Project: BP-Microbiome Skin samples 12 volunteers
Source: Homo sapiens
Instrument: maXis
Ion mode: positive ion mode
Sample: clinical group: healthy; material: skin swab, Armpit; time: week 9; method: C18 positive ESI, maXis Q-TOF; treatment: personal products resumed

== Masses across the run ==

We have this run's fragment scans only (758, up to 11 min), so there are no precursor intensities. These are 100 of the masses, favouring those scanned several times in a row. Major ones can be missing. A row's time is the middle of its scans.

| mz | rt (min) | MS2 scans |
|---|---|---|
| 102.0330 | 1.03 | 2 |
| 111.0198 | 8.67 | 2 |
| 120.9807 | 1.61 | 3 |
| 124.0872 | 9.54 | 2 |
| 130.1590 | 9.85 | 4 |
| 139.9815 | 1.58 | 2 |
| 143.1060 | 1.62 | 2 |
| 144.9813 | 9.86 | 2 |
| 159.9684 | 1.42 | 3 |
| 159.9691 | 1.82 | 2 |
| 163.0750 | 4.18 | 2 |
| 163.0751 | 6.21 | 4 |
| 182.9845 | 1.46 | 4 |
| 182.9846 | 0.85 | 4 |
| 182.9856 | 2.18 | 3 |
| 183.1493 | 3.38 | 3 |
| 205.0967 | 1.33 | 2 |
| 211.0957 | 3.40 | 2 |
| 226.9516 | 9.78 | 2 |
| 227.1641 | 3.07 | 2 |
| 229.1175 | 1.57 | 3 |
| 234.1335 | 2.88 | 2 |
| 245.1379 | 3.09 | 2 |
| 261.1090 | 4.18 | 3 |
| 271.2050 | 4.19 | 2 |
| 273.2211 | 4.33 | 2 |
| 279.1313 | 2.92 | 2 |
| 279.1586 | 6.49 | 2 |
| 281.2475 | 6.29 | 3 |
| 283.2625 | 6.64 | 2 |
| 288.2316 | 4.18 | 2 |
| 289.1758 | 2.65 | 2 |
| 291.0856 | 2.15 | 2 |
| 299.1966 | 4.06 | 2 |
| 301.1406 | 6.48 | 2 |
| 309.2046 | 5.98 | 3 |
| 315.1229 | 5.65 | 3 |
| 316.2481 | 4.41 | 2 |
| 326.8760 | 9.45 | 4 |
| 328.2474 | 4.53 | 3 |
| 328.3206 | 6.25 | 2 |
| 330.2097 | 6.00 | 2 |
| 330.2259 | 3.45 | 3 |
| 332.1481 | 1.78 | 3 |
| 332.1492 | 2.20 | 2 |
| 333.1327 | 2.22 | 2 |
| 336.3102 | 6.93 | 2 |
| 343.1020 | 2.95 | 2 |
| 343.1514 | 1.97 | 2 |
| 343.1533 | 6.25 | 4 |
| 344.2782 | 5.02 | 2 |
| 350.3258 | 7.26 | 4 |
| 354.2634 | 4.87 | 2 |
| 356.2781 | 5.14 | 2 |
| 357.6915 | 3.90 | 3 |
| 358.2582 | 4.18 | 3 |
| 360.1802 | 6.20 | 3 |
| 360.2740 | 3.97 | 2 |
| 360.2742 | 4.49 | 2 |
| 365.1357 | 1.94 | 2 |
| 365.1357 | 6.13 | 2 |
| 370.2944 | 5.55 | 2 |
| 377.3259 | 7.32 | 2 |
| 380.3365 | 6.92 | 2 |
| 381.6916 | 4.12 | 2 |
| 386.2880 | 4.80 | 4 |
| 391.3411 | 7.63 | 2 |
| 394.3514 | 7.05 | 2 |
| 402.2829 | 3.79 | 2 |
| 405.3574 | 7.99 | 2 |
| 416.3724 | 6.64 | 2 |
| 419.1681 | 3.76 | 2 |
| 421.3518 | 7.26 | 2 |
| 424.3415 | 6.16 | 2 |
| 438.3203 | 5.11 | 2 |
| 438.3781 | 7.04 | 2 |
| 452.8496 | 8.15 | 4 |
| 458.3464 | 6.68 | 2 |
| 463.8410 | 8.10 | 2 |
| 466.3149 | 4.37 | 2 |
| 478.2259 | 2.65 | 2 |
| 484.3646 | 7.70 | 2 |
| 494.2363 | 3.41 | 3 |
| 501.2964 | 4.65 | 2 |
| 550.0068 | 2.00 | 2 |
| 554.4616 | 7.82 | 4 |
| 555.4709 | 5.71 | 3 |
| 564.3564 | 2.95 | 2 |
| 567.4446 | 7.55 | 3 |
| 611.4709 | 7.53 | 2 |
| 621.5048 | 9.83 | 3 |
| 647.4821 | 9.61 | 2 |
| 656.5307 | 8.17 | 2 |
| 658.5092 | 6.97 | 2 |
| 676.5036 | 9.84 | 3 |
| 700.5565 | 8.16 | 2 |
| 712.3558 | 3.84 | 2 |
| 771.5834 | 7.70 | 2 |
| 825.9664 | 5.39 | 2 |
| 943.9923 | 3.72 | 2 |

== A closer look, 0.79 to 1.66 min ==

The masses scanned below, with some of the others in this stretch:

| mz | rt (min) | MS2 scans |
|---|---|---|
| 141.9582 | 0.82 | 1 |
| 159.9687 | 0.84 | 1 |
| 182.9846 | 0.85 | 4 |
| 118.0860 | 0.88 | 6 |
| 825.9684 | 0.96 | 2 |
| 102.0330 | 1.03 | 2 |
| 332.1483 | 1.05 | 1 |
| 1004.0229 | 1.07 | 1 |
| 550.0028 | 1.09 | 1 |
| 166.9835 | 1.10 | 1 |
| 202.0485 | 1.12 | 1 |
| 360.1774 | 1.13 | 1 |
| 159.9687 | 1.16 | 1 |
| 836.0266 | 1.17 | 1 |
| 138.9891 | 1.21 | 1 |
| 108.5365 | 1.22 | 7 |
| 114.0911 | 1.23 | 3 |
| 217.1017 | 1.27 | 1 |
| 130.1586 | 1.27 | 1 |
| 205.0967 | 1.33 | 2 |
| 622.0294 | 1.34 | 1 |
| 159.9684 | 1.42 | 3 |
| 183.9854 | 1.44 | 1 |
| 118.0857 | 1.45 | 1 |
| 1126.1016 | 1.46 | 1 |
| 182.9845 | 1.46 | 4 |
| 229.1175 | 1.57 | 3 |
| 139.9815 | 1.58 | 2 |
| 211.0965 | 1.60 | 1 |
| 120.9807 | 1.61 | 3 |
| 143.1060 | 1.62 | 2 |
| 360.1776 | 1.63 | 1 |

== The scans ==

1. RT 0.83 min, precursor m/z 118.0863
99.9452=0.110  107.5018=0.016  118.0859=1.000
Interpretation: The ion is C5H12NO2+. A better scan would help confirm this.

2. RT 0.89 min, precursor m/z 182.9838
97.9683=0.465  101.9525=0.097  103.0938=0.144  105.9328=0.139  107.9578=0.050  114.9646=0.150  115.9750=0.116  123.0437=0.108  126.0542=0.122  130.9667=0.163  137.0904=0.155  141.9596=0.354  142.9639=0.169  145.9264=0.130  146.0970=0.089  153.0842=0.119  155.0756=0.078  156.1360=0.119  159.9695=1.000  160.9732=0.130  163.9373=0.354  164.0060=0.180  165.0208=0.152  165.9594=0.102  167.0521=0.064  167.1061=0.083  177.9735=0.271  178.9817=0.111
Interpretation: Reads as inorganic or metal-containing ion. A better scan would help confirm this. Estimated probability 0.78.

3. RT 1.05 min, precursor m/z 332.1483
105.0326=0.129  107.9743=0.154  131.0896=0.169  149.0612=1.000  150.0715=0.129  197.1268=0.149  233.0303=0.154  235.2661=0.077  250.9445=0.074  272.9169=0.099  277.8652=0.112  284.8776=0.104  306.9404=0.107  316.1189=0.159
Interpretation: The ion is C18H22NO5+. A better scan would help confirm this. Some main peaks are unassigned, so the spectrum may be mixed.

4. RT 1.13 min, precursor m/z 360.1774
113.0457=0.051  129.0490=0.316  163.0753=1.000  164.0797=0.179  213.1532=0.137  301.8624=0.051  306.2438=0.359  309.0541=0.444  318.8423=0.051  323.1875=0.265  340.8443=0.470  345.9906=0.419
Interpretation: Tentative composition C20H26NO5+. A better scan would help confirm this. Some main peaks are unassigned, so the spectrum may be mixed.

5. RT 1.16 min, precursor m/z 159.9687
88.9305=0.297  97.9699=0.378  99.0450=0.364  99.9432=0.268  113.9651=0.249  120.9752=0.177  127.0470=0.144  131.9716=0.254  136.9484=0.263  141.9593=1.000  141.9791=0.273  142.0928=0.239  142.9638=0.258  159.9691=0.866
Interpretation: Tentative composition C4H2NO4S+. A better scan would help confirm this.

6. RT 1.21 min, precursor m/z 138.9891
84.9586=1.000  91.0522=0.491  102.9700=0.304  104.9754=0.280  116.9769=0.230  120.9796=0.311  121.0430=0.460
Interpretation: Reads as inorganic or metal-containing ion. A better scan would help confirm this. Estimated probability 0.77.

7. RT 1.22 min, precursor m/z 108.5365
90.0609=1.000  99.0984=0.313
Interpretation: Reads as inorganic or metal-containing ion. A better scan would help confirm this. Estimated probability 0.59.

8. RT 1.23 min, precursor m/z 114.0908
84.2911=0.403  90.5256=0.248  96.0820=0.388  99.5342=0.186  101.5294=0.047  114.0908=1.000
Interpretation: The ion is C6H12NO+. A better scan would help confirm this.

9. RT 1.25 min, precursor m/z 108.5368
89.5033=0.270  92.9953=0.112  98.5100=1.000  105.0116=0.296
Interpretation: Reads as inorganic or metal-containing ion. A better scan would help confirm this. Estimated probability 0.64.

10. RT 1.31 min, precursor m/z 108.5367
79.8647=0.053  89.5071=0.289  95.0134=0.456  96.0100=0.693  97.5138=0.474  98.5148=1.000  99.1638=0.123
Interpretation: Reads as inorganic or metal-containing ion. A better scan would help confirm this. Estimated probability 0.74.

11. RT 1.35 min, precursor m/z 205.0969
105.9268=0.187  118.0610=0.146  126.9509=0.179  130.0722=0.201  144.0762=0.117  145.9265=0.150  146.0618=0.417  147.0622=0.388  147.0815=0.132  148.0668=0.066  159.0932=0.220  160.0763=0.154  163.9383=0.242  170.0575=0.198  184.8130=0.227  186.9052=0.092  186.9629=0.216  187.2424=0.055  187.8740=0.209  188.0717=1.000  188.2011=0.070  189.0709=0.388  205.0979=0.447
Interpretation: Ion C11H13N2O2+, likely [M+H]+ of C11H12N2O2; structure open. Some main peaks are unassigned, so the spectrum may be mixed.

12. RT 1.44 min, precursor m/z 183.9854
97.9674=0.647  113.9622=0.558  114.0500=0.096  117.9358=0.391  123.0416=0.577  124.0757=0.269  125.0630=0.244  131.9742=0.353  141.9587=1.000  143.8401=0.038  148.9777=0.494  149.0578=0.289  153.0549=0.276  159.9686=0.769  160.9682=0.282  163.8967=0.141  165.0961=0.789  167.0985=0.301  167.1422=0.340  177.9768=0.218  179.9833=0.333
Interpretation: Reads as inorganic or metal-containing ion. A better scan would help confirm this. Estimated probability 0.78.

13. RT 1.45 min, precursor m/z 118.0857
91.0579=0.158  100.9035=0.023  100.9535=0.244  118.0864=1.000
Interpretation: Tentative composition C5H12NO2+.

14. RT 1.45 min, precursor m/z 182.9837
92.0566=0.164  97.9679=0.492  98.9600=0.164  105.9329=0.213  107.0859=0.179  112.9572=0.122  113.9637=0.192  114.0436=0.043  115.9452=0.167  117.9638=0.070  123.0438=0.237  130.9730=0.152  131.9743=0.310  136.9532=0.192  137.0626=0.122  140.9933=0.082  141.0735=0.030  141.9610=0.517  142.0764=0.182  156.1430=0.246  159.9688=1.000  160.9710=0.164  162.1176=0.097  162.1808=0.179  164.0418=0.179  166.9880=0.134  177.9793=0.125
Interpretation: Reads as inorganic or metal-containing ion. A better scan would help confirm this. Estimated probability 0.74.

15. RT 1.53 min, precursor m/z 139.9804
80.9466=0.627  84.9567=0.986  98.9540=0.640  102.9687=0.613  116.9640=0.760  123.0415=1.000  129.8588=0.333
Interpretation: Reads as inorganic or metal-containing ion. A better scan would help confirm this. Estimated probability 0.64.

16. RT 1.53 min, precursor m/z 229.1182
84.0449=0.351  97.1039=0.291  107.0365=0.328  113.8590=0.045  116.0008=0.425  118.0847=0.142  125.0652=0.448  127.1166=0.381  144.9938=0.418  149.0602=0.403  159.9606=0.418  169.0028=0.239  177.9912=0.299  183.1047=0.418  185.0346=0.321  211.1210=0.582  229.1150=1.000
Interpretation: Fragments with one fitting formula: 118.0847 C5H12NO2+, 84.0449 C4H6NO+. Often a marker: 84.0449 (glutamate or glutamine fragment); isomers are possible. No confident formula. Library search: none.

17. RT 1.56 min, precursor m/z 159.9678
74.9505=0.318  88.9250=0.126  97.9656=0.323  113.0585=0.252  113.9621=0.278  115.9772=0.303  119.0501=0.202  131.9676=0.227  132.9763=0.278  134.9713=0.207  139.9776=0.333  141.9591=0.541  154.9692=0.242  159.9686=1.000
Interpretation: Reads as inorganic or metal-containing ion. A better scan would help confirm this. Estimated probability 0.72.

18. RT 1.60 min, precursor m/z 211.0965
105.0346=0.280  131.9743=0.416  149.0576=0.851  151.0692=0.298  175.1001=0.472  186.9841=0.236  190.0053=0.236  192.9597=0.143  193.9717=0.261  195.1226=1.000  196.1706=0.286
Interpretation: The ion is C11H15O4+. A better scan would help confirm this. Some main peaks are unassigned, so the spectrum may be mixed.

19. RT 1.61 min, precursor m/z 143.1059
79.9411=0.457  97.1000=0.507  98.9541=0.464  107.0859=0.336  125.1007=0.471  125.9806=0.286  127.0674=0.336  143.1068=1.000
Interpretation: Ion C8H15O2+, likely [M+H]+ of C8H14O2; structure open.

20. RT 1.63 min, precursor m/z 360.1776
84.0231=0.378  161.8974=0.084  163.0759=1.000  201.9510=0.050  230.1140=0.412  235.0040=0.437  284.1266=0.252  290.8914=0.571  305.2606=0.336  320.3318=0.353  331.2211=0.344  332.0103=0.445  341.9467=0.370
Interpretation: Tentative composition C20H26NO5+. A better scan would help confirm this. Some main peaks are unassigned, so the spectrum may be mixed.

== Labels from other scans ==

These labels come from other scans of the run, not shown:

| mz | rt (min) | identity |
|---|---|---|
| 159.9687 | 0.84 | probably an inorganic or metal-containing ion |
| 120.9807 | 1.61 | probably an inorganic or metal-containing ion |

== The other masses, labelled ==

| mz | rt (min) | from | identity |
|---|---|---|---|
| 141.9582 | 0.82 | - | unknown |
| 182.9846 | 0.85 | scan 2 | probably an inorganic or metal-containing ion |
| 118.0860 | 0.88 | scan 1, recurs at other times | probably C5H12NO2+ (perhaps background, or a peak's tail) |
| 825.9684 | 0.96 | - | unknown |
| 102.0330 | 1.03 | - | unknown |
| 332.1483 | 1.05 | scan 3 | probably C18H22NO5+ (the spectrum may be mixed) |
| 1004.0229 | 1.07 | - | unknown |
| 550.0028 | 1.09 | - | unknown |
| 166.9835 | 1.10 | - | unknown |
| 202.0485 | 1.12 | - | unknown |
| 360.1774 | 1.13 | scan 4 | tentatively C20H26NO5+ (the spectrum may be mixed) |
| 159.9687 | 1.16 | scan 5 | tentatively C4H2NO4S+ |
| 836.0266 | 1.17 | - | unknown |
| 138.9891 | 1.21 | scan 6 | probably an inorganic or metal-containing ion |
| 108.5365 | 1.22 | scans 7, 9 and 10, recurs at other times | probably an inorganic or metal-containing ion (perhaps background, or a peak's tail) |
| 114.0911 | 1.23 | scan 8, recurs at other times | probably C6H12NO+ (perhaps background, or a peak's tail) |
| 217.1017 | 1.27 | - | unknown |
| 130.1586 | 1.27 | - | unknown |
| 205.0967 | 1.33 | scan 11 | probably C11H12N2O2 [M+H]+ (the spectrum may be mixed) |
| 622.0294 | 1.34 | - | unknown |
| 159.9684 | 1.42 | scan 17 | probably an inorganic or metal-containing ion |
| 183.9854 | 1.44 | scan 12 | probably an inorganic or metal-containing ion |
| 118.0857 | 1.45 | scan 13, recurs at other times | tentatively C5H12NO2+ (perhaps background, or a peak's tail) |
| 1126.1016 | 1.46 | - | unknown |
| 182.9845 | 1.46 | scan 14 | probably an inorganic or metal-containing ion |
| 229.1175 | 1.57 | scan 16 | unknown |
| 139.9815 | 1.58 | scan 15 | probably an inorganic or metal-containing ion |
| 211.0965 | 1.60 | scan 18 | probably C11H15O4+ (the spectrum may be mixed) |
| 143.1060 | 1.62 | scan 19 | probably C8H14O2 [M+H]+ |
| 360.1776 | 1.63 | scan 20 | tentatively C20H26NO5+ (the spectrum may be mixed) |